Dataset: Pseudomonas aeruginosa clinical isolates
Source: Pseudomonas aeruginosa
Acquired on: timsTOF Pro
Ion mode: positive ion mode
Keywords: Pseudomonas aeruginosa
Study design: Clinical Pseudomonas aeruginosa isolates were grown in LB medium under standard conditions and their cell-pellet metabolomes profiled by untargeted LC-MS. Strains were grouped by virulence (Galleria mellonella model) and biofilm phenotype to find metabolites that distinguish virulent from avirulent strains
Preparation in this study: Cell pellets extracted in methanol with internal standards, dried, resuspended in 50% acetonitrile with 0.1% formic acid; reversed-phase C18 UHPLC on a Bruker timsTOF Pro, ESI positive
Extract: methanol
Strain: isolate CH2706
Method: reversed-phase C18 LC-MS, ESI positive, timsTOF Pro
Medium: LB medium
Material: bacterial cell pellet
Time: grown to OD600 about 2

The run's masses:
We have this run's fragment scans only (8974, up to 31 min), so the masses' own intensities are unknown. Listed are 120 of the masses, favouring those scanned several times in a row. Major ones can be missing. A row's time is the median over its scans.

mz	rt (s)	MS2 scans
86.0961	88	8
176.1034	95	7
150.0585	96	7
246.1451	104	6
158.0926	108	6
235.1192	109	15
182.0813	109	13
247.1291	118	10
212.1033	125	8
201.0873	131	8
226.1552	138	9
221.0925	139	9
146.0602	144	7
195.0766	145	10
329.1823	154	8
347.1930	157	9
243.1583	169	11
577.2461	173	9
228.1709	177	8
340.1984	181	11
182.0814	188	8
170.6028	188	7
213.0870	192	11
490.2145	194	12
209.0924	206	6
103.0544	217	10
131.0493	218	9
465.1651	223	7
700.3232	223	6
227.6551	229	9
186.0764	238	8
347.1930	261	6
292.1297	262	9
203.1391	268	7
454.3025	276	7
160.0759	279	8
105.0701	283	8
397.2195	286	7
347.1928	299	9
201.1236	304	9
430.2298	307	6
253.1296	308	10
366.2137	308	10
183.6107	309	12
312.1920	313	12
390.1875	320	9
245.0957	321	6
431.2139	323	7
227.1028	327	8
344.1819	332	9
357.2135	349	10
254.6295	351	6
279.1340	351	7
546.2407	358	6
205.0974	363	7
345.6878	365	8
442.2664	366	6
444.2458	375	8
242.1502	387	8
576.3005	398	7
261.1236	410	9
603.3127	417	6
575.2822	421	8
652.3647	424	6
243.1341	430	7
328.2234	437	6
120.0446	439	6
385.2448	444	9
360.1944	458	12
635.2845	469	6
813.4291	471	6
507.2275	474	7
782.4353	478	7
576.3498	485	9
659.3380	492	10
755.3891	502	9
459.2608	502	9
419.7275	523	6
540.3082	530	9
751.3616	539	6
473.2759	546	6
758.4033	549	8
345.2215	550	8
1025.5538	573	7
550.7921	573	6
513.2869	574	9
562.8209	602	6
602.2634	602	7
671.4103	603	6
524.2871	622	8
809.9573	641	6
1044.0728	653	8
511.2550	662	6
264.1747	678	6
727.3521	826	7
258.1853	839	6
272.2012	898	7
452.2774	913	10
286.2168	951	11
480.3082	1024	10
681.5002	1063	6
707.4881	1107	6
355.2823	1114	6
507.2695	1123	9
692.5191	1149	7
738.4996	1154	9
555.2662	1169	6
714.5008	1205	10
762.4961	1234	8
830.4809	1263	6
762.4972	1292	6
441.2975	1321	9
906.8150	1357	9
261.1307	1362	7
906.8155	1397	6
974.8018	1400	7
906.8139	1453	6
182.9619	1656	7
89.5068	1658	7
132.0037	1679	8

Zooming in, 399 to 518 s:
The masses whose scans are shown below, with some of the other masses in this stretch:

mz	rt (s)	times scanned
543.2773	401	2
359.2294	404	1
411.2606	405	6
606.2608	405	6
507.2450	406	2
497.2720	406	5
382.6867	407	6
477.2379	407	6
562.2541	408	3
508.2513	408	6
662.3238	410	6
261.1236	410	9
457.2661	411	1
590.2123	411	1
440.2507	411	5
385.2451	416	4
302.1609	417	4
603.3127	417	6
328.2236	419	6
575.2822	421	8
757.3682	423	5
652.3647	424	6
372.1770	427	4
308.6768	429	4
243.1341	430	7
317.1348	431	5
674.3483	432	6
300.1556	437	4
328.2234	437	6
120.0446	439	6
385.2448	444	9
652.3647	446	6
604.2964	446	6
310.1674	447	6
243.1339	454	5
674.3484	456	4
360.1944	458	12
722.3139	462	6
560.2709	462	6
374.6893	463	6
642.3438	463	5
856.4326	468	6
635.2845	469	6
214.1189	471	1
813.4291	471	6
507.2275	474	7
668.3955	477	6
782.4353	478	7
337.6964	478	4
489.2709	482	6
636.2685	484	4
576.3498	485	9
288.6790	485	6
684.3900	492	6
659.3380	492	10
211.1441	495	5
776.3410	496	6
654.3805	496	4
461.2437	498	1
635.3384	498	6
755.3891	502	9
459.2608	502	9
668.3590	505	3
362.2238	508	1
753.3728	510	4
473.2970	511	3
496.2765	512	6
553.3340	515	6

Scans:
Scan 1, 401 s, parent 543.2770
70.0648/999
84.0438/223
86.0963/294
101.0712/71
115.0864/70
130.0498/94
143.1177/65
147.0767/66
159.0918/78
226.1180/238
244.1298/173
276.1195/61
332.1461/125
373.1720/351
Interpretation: Likely formula C23H38N6O9 ([M+H]+, ion C23H39N6O9+).
Assigned peaks: 373.1720: C15H25N4O7+; 332.1461: C13H22N3O7+; 276.1195: C10H18N3O6+; 244.1298: C10H18N3O4+; 226.1180: C10H16N3O3+; 159.0918: C10H11N2+; 147.0767: C5H11N2O3+; 143.1177: C7H15N2O+; 130.0498: C5H8NO3+; 115.0864: C5H11N2O+; 101.0712: C4H9N2O+; 86.0963: C5H12N+; 84.0438: C4H6NO+; 70.0648: C4H8N+
Chance of each structure for C23H38N6O9 [M+H]+: 10% CCC(C)C(NC(=O)CN)C(=O)N1CCCC1C(=O)NC(CCC(N)=O)C(=O)NC(CCC(=O)O)C(=O)O (in silico); 7% CC(C)CC(NC(=O)CN)C(=O)N1CCCC1C(=O)NC(CCC(N)=O)C(=O)NC(CCC(=O)O)C(=O)O (in silico); 83% not listed

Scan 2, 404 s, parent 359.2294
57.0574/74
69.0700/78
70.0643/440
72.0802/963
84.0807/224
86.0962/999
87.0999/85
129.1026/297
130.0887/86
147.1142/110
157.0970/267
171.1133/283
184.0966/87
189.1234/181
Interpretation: Likely formula C16H30N4O5 ([M+H]+, ion C16H31N4O5+). Likely class: Polypeptides.
Assigned peaks: 189.1234: C8H17N2O3+; 184.0966: C9H14NO3+; 171.1133: C8H15N2O2+; 157.0970: C7H13N2O2+; 129.1026: C6H13N2O+; 86.0962: C5H12N+; 84.0807: C5H10N+; 72.0802: C4H10N+; 70.0643: C4H8N+; 69.0700: C5H9+
Chance of each structure for C16H30N4O5 [M+H]+: 15% CCC(C)C(N)C(=O)NCC(=O)NC(C(=O)NC(C)C(=O)O)C(C)C (in silico); 3% CC(C)CC(N)C(=O)NCC(=O)NC(C(=O)NC(C)C(=O)O)C(C)C (in silico); 82% not listed

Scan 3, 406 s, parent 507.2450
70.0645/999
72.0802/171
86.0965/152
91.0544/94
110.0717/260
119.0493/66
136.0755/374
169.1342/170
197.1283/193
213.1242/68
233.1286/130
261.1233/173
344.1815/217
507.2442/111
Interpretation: Likely formula C24H34N4O8 ([M+H]+, ion C24H35N4O8+). Likely class: Polypeptides.
Assigned peaks: 507.2442: C24H35N4O8+ (precursor); 344.1815: C15H26N3O6+; 261.1233: C14H17N2O3+; 233.1286: C13H17N2O2+; 213.1242: C10H17N2O3+; 197.1283: C10H17N2O2+; 169.1342: C9H17N2O+; 136.0755: C8H10NO+; 119.0493: C8H7O+; 110.0717: C5H8N3+; 91.0544: C7H7+; 86.0965: C5H12N+; 72.0802: C4H10N+; 70.0645: C4H8N+
Chance of each structure for C24H34N4O8 [M+H]+: 13% CC(C)C(NC(=O)C1CCCN1C(=O)C(N)Cc1ccc(O)cc1)C(=O)NC(CCC(=O)O)C(=O)O (in silico); 87% not listed

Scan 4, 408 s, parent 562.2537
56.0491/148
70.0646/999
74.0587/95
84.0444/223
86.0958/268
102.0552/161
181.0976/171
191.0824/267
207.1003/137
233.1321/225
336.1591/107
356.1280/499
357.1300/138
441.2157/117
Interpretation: Likely formula C23H39N5O9S ([M+H]+, ion C23H40N5O9S+). Likely class: Polypeptides.
Assigned peaks: 356.1280: C15H22N3O5S+; 207.1003: C10H13N3O2+•; 191.0824: C10H11N2O2+; 181.0976: C9H13N2O2+; 102.0552: C4H8NO2+; 86.0958: C5H12N+; 84.0444: C4H6NO+; 70.0646: C4H8N+; 56.0491: C3H6N+

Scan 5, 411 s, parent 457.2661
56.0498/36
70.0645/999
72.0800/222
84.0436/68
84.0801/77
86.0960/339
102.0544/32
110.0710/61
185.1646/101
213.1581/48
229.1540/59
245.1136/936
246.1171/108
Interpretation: Ion formula C21H37N4O7+; adduct and structure open. Likely class: Polypeptides.
Assigned peaks: 245.1136: C10H17N2O5+; 229.1540: C11H21N2O3+; 185.1646: C10H21N2O+; 110.0710: C5H8N3+; 86.0960: C5H12N+; 84.0801: C5H10N+; 84.0436: C4H6NO+; 72.0800: C4H10N+; 70.0645: C4H8N+

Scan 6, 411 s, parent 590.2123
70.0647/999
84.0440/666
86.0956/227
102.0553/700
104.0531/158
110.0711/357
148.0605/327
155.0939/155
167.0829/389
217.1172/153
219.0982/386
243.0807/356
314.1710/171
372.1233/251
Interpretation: Likely formula C23H35N5O11S ([M+H]+, ion C23H36N5O11S+). Likely class: Polypeptides.
Assigned peaks: 372.1233: C15H22N3O6S+; 314.1710: C14H24N3O5+; 219.0982: C8H15N2O5+; 148.0605: C5H10NO4+; 110.0711: C5H8N3+; 104.0531: C4H10NS+; 102.0553: C4H8NO2+; 86.0956: C5H12N+; 84.0440: C4H6NO+; 70.0647: C4H8N+
Chance of each structure for C23H35N5O11S [M+H]+: 22% CSCCC(NC(=O)C1CCC(=O)N1)C(=O)NC(CCC(=O)O)C(=O)NC(C)C(=O)NC(CCC(=O)O)C(=O)O (in silico); 78% not listed

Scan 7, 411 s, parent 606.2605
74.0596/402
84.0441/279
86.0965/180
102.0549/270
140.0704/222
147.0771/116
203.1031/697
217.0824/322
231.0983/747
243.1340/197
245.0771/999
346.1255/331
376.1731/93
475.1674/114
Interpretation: Likely formula C24H39N5O13 ([M+H]+, ion C24H40N5O13+).
Assigned peaks: 475.1674: C18H27N4O11+; 346.1255: C13H20N3O8+; 245.0771: C9H13N2O6+; 243.1340: C11H19N2O4+; 231.0983: C9H15N2O5+; 217.0824: C8H13N2O5+; 203.1031: C8H15N2O4+; 147.0771: C5H11N2O3+; 140.0704: C7H10NO2+; 102.0549: C4H8NO2+; 86.0965: C5H12N+; 84.0441: C4H6NO+; 74.0596: C3H8NO+

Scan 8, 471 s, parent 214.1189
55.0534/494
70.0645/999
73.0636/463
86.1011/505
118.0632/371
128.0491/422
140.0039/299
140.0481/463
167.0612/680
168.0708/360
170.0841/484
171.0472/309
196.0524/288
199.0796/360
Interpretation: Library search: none. No confident formula.

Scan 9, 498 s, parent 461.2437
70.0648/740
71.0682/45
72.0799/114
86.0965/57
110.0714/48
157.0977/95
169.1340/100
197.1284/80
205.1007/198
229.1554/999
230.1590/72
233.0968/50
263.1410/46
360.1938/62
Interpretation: Likely formula C20H36N4O6S ([M+H]+, ion C20H37N4O6S+). Likely class: Carboxylic acids and derivatives.
Assigned peaks: 233.0968: C17H13O+; 229.1554: C11H21N2O3+; 197.1284: C10H17N2O2+; 169.1340: C9H17N2O+; 157.0977: C7H13N2O2+; 110.0714: C5H8N3+; 86.0965: C5H12N+; 72.0799: C4H10N+; 70.0648: C4H8N+
Chance of each structure for C20H36N4O6S [M+H]+: 11% CCC(C)C(NC(=O)C1CCCN1C(=O)C(CCSC)NC(=O)C(N)C(C)O)C(=O)O (in silico); 5% CSCCC(NC(=O)C(N)C(C)O)C(=O)N1CCCC1C(=O)NC(CC(C)C)C(=O)O (in silico); 84% not listed

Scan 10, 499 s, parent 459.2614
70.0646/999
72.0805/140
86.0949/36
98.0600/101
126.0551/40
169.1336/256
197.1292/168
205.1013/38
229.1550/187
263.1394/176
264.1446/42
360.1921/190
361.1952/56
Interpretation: Likely formula C24H34N4O5 ([M+H]+, ion C24H35N4O5+). Likely class: Polypeptides.
Assigned peaks: 360.1921: C19H26N3O4+ (loss of C5H9NO); 263.1394: C14H19N2O3+; 229.1550: C11H21N2O3+; 197.1292: C10H17N2O2+; 169.1336: C9H17N2O+; 126.0551: C6H8NO2+; 98.0600: C5H8NO+; 72.0805: C4H10N+; 70.0646: C4H8N+
Chance of each structure for C24H34N4O5 [M+H]+: 21% CC(C)C(N)C(=O)N1CCCC1C(=O)N1CCCC1C(=O)NC(Cc1ccccc1)C(=O)O (in silico); 79% not listed

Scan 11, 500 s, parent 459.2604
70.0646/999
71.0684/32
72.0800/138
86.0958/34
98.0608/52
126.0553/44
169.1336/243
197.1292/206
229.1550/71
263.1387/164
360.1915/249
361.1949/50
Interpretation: Likely formula C24H34N4O5 ([M+H]+, ion C24H35N4O5+). Likely class: Polypeptides.
Assigned peaks: 360.1915: C19H26N3O4+ (loss of C5H9NO); 263.1387: C14H19N2O3+; 229.1550: C11H21N2O3+; 197.1292: C10H17N2O2+; 169.1336: C9H17N2O+; 126.0553: C6H8NO2+; 98.0608: C5H8NO+; 72.0800: C4H10N+; 70.0646: C4H8N+
Chance of each structure for C24H34N4O5 [M+H]+: 22% CC(C)C(N)C(=O)N1CCCC1C(=O)N1CCCC1C(=O)NC(Cc1ccccc1)C(=O)O (in silico); 78% not listed

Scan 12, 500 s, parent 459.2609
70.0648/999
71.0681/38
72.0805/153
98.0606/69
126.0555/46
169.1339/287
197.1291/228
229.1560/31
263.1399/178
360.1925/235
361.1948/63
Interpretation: Likely formula C24H34N4O5 ([M+H]+, ion C24H35N4O5+). Likely class: Polypeptides.
Assigned peaks: 360.1925: C19H26N3O4+ (loss of C5H9NO); 263.1399: C14H19N2O3+; 197.1291: C10H17N2O2+; 169.1339: C9H17N2O+; 126.0555: C6H8NO2+; 98.0606: C5H8NO+; 72.0805: C4H10N+; 70.0648: C4H8N+
Chance of each structure for C24H34N4O5 [M+H]+: 22% CC(C)C(N)C(=O)N1CCCC1C(=O)N1CCCC1C(=O)NC(Cc1ccccc1)C(=O)O (in silico); 78% not listed

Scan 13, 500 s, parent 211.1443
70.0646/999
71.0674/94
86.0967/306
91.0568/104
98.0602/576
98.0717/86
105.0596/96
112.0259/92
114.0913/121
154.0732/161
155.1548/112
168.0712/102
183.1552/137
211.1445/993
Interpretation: Ion formula C11H19N2O2+; adduct and structure open. Likely class: Carboxylic acids and derivatives. Possibly formed in the source.
Assigned peaks: 211.1445: C11H19N2O2+ (precursor); 155.1548: C9H19N2+ (loss of C2O2); 154.0732: C7H10N2O2+•; 114.0913: C6H12NO+ (loss of C5H7NO); 98.0602: C5H8NO+; 86.0967: C5H12N+; 70.0646: C4H8N+

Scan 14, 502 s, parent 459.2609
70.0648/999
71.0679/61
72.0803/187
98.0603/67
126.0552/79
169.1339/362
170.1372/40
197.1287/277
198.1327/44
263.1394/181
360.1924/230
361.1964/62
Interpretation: Likely formula C24H34N4O5 ([M+H]+, ion C24H35N4O5+). Likely class: Polypeptides.
Assigned peaks: 360.1924: C19H26N3O4+ (loss of C5H9NO); 263.1394: C14H19N2O3+; 197.1287: C10H17N2O2+; 169.1339: C9H17N2O+; 126.0552: C6H8NO2+; 98.0603: C5H8NO+; 72.0803: C4H10N+; 70.0648: C4H8N+
Chance of each structure for C24H34N4O5 [M+H]+: 21% CC(C)C(N)C(=O)N1CCCC1C(=O)N1CCCC1C(=O)NC(Cc1ccccc1)C(=O)O (in silico); 79% not listed

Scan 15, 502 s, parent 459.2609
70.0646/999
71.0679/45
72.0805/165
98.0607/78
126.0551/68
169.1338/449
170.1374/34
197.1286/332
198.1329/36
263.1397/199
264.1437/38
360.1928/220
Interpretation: Likely formula C24H34N4O5 ([M+H]+, ion C24H35N4O5+). Likely class: Polypeptides.
Assigned peaks: 360.1928: C19H26N3O4+ (loss of C5H9NO); 263.1397: C14H19N2O3+; 197.1286: C10H17N2O2+; 169.1338: C9H17N2O+; 126.0551: C6H8NO2+; 98.0607: C5H8NO+; 72.0805: C4H10N+; 70.0646: C4H8N+
Chance of each structure for C24H34N4O5 [M+H]+: 22% CC(C)C(N)C(=O)N1CCCC1C(=O)N1CCCC1C(=O)NC(Cc1ccccc1)C(=O)O (in silico); 78% not listed

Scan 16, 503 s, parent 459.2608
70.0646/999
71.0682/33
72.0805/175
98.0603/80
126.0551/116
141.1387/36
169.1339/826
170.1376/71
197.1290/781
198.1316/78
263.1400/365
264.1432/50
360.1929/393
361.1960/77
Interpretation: Likely formula C24H34N4O5 ([M+H]+, ion C24H35N4O5+). Likely class: Polypeptides.
Assigned peaks: 360.1929: C19H26N3O4+ (loss of C5H9NO); 263.1400: C14H19N2O3+; 197.1290: C10H17N2O2+; 169.1339: C9H17N2O+; 126.0551: C6H8NO2+; 98.0603: C5H8NO+; 72.0805: C4H10N+; 70.0646: C4H8N+
Chance of each structure for C24H34N4O5 [M+H]+: 22% CC(C)C(N)C(=O)N1CCCC1C(=O)N1CCCC1C(=O)NC(Cc1ccccc1)C(=O)O (in silico); 78% not listed

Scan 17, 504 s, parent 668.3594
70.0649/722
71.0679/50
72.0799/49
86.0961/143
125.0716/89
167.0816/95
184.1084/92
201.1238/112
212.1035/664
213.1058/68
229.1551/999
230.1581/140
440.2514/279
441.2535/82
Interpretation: Likely formula C30H49N7O10 ([M+H]+, ion C30H50N7O10+).
Assigned peaks: 440.2514: C20H34N5O6+; 229.1551: C11H21N2O3+; 212.1035: C9H14N3O3+; 201.1238: C9H17N2O3+; 184.1084: C8H14N3O2+; 167.0816: C8H11N2O2+; 125.0716: C6H9N2O+; 86.0961: C5H12N+; 70.0649: C4H8N+

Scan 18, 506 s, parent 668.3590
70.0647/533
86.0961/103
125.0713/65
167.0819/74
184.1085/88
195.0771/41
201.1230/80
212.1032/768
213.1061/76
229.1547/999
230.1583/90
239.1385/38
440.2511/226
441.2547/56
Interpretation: Likely formula C30H49N7O10 ([M+H]+, ion C30H50N7O10+).
Assigned peaks: 229.1547: C11H21N2O3+; 212.1032: C9H14N3O3+; 201.1230: C9H17N2O3+; 195.0771: C9H11N2O3+; 184.1085: C8H14N3O2+; 167.0819: C8H11N2O2+; 125.0713: C6H9N2O+; 86.0961: C5H12N+; 70.0647: C4H8N+

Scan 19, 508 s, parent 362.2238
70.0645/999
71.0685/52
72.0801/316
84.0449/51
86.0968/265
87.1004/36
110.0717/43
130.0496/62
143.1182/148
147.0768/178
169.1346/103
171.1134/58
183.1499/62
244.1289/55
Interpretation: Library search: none. No confident formula. By mass alone: 171.1134 C8H15N2O2+, 147.0768 C5H11N2O3+, 143.1182 C7H15N2O+, 130.0496 C5H8NO3+, 86.0968 C5H12N+, 84.0449 C4H6NO+.

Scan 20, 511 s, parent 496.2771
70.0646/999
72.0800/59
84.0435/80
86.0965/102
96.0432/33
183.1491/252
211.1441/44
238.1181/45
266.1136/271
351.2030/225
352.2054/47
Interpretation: Likely formula C23H37N5O7 ([M+H]+, ion C23H38N5O7+). Likely class: Polypeptides.
Assigned peaks: 351.2030: C17H27N4O4+; 266.1136: C12H16N3O4+; 238.1181: C11H16N3O3+; 211.1441: C11H19N2O2+; 183.1491: C10H19N2O+; 86.0965: C5H12N+; 72.0800: C4H10N+; 70.0646: C4H8N+
Chance of each structure for C23H37N5O7 [M+H]+: 8% CCC(C)C(NC(=O)C1CCCN1C(=O)CNC(=O)C1CCC(=O)N1)C(=O)NC(C(=O)O)C(C)C (in silico); 6% CC(C)CC(NC(=O)C1CCCN1C(=O)CNC(=O)C1CCC(=O)N1)C(=O)NC(C(=O)O)C(C)C (in silico); 86% not listed

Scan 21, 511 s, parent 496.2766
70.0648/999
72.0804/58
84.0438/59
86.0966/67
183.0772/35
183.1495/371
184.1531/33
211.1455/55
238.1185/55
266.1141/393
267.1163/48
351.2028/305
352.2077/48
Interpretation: Likely formula C23H37N5O7 ([M+H]+, ion C23H38N5O7+). Likely class: Polypeptides.
Assigned peaks: 351.2028: C17H27N4O4+; 266.1141: C12H16N3O4+; 238.1185: C11H16N3O3+; 183.1495: C10H19N2O+; 86.0966: C5H12N+; 84.0438: C4H6NO+; 72.0804: C4H10N+; 70.0648: C4H8N+
Chance of each structure for C23H37N5O7 [M+H]+: 8% CCC(C)C(NC(=O)C1CCCN1C(=O)CNC(=O)C1CCC(=O)N1)C(=O)NC(C(=O)O)C(C)C (in silico); 6% CC(C)CC(NC(=O)C1CCCN1C(=O)CNC(=O)C1CCC(=O)N1)C(=O)NC(C(=O)O)C(C)C (in silico); 86% not listed

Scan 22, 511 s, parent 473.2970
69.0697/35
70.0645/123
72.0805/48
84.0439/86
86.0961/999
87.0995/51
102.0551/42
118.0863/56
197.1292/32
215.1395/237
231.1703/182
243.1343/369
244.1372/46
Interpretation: Ion formula C22H41N4O7+; adduct and structure open.
Assigned peaks: 243.1343: C11H19N2O4+; 231.1703: C11H23N2O3+; 215.1395: C10H19N2O3+; 118.0863: C5H12NO2+; 102.0551: C4H8NO2+; 86.0961: C5H12N+; 84.0439: C4H6NO+; 72.0805: C4H10N+; 70.0645: C4H8N+

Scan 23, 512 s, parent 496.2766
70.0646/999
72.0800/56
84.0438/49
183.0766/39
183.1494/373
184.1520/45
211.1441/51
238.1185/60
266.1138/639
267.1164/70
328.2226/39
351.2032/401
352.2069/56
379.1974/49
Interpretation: Likely formula C23H37N5O7 ([M+H]+, ion C23H38N5O7+). Likely class: Polypeptides.
Assigned peaks: 379.1974: C18H27N4O5+; 351.2032: C17H27N4O4+; 266.1138: C12H16N3O4+; 238.1185: C11H16N3O3+; 211.1441: C11H19N2O2+; 183.1494: C10H19N2O+; 84.0438: C4H6NO+; 72.0800: C4H10N+; 70.0646: C4H8N+
Chance of each structure for C23H37N5O7 [M+H]+: 8% CCC(C)C(NC(=O)C1CCCN1C(=O)CNC(=O)C1CCC(=O)N1)C(=O)NC(C(=O)O)C(C)C (in silico); 6% CC(C)CC(NC(=O)C1CCCN1C(=O)CNC(=O)C1CCC(=O)N1)C(=O)NC(C(=O)O)C(C)C (in silico); 86% not listed

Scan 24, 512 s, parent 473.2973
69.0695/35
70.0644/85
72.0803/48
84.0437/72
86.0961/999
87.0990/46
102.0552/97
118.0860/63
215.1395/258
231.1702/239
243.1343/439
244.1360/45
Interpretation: Ion formula C22H41N4O7+; adduct and structure open.
Assigned peaks: 243.1343: C11H19N2O4+; 231.1702: C11H23N2O3+; 215.1395: C10H19N2O3+; 118.0860: C5H12NO2+; 102.0552: C4H8NO2+; 86.0961: C5H12N+; 84.0437: C4H6NO+; 72.0803: C4H10N+; 70.0644: C4H8N+

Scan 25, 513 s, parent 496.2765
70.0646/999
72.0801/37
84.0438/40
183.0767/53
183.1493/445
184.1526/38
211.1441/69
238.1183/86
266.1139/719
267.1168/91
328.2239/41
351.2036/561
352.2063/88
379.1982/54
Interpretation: Likely formula C23H37N5O7 ([M+H]+, ion C23H38N5O7+). Likely class: Polypeptides.
Assigned peaks: 379.1982: C18H27N4O5+; 351.2036: C17H27N4O4+; 328.2239: C16H30N3O4+; 266.1139: C12H16N3O4+; 238.1183: C11H16N3O3+; 211.1441: C11H19N2O2+; 183.1493: C10H19N2O+; 183.0767: C8H11N2O3+; 70.0646: C4H8N+
Chance of each structure for C23H37N5O7 [M+H]+: 8% CCC(C)C(NC(=O)C1CCCN1C(=O)CNC(=O)C1CCC(=O)N1)C(=O)NC(C(=O)O)C(C)C (in silico); 6% CC(C)CC(NC(=O)C1CCCN1C(=O)CNC(=O)C1CCC(=O)N1)C(=O)NC(C(=O)O)C(C)C (in silico); 86% not listed

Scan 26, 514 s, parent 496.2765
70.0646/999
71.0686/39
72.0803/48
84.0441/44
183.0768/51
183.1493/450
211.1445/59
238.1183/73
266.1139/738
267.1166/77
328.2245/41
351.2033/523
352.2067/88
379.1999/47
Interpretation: Likely formula C23H37N5O7 ([M+H]+, ion C23H38N5O7+). Likely class: Polypeptides.
Assigned peaks: 351.2033: C17H27N4O4+; 266.1139: C12H16N3O4+; 238.1183: C11H16N3O3+; 211.1445: C11H19N2O2+; 183.1493: C10H19N2O+; 183.0768: C8H11N2O3+; 84.0441: C4H6NO+; 72.0803: C4H10N+; 70.0646: C4H8N+
Chance of each structure for C23H37N5O7 [M+H]+: 8% CCC(C)C(NC(=O)C1CCCN1C(=O)CNC(=O)C1CCC(=O)N1)C(=O)NC(C(=O)O)C(C)C (in silico); 6% CC(C)CC(NC(=O)C1CCCN1C(=O)CNC(=O)C1CCC(=O)N1)C(=O)NC(C(=O)O)C(C)C (in silico); 86% not listed

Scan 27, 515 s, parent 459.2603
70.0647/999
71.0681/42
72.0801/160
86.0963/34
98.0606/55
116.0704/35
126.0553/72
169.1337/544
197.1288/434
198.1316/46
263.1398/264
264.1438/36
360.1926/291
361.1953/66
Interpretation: Likely formula C24H34N4O5 ([M+H]+, ion C24H35N4O5+). Likely class: Polypeptides.
Assigned peaks: 360.1926: C19H26N3O4+ (loss of C5H9NO); 263.1398: C14H19N2O3+; 197.1288: C10H17N2O2+; 169.1337: C9H17N2O+; 126.0553: C6H8NO2+; 98.0606: C5H8NO+; 72.0801: C4H10N+; 70.0647: C4H8N+
Chance of each structure for C24H34N4O5 [M+H]+: 22% CC(C)C(N)C(=O)N1CCCC1C(=O)N1CCCC1C(=O)NC(Cc1ccccc1)C(=O)O (in silico); 78% not listed

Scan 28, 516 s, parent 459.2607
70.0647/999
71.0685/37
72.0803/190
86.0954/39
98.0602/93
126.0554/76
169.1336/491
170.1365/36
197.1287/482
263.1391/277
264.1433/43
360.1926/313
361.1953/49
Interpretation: Likely formula C24H34N4O5 ([M+H]+, ion C24H35N4O5+). Likely class: Polypeptides.
Assigned peaks: 360.1926: C19H26N3O4+ (loss of C5H9NO); 263.1391: C14H19N2O3+; 197.1287: C10H17N2O2+; 169.1336: C9H17N2O+; 126.0554: C6H8NO2+; 98.0602: C5H8NO+; 72.0803: C4H10N+; 70.0647: C4H8N+
Chance of each structure for C24H34N4O5 [M+H]+: 22% CC(C)C(N)C(=O)N1CCCC1C(=O)N1CCCC1C(=O)NC(Cc1ccccc1)C(=O)O (in silico); 78% not listed

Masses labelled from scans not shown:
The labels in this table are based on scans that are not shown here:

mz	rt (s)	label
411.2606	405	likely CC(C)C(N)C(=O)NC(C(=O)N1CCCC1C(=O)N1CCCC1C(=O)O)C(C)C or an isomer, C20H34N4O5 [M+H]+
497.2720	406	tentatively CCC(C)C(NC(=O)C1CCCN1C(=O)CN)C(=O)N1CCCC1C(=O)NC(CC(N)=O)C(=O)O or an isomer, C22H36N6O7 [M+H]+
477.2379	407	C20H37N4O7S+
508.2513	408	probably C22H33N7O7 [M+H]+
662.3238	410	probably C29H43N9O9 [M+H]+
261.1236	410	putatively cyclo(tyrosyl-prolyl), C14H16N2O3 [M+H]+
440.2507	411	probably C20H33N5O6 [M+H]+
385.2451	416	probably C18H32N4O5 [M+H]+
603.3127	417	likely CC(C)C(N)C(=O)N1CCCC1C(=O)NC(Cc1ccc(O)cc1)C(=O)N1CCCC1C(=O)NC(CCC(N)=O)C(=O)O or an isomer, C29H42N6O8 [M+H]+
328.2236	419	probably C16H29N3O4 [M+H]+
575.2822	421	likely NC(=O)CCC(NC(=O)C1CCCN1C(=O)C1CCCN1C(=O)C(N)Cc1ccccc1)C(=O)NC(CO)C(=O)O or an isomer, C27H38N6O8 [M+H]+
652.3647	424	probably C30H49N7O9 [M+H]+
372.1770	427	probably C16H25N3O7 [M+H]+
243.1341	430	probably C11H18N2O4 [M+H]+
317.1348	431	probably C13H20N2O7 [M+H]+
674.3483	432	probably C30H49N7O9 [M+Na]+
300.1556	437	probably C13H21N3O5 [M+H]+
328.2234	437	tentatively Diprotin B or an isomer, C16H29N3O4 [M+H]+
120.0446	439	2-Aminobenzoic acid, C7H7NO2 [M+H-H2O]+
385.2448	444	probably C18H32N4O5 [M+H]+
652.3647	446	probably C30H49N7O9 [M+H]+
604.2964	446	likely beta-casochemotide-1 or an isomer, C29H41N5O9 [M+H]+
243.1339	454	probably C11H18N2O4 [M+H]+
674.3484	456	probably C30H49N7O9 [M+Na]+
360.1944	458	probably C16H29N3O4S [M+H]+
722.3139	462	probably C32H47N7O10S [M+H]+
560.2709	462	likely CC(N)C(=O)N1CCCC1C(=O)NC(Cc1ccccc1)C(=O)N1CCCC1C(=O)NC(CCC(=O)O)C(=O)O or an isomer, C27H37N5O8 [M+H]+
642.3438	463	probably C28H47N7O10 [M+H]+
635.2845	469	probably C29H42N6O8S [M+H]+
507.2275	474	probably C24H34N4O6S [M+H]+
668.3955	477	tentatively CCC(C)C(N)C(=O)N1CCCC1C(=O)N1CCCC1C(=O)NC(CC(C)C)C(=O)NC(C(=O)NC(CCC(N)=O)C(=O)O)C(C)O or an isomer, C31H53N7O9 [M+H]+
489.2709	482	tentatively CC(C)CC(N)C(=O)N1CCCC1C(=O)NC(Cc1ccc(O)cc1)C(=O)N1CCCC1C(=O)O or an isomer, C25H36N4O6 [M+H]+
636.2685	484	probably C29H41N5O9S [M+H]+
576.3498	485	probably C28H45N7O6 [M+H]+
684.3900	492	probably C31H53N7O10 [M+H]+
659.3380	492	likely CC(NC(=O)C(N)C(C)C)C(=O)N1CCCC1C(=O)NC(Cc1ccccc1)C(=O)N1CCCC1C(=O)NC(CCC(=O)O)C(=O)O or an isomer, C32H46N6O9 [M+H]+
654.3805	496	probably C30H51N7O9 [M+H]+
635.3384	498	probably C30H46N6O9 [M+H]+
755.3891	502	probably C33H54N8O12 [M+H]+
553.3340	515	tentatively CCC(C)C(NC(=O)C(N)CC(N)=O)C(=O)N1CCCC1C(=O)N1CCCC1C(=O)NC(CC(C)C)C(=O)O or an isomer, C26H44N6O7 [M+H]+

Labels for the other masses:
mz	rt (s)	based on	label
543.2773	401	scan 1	probably C23H38N6O9 [M+H]+
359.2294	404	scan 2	probably C16H30N4O5 [M+H]+
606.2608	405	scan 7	probably C24H39N5O13 [M+H]+
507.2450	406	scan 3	probably C24H34N4O8 [M+H]+
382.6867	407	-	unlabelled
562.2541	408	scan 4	probably C23H39N5O9S [M+H]+
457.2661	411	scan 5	C21H37N4O7+
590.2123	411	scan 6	probably C23H35N5O11S [M+H]+
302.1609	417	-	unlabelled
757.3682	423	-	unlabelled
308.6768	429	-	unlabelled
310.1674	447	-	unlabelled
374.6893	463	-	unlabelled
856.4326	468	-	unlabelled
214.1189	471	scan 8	unlabelled
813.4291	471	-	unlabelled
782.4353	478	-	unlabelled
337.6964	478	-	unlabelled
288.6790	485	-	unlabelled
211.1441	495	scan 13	C11H19N2O2+
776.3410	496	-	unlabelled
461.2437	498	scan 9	probably C20H36N4O6S [M+H]+
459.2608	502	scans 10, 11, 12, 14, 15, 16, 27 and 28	probably C24H34N4O5 [M+H]+
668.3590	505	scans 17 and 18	probably C30H49N7O10 [M+H]+
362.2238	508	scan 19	unlabelled
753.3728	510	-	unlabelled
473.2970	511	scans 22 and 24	C22H41N4O7+
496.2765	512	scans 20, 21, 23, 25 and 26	probably C23H37N5O7 [M+H]+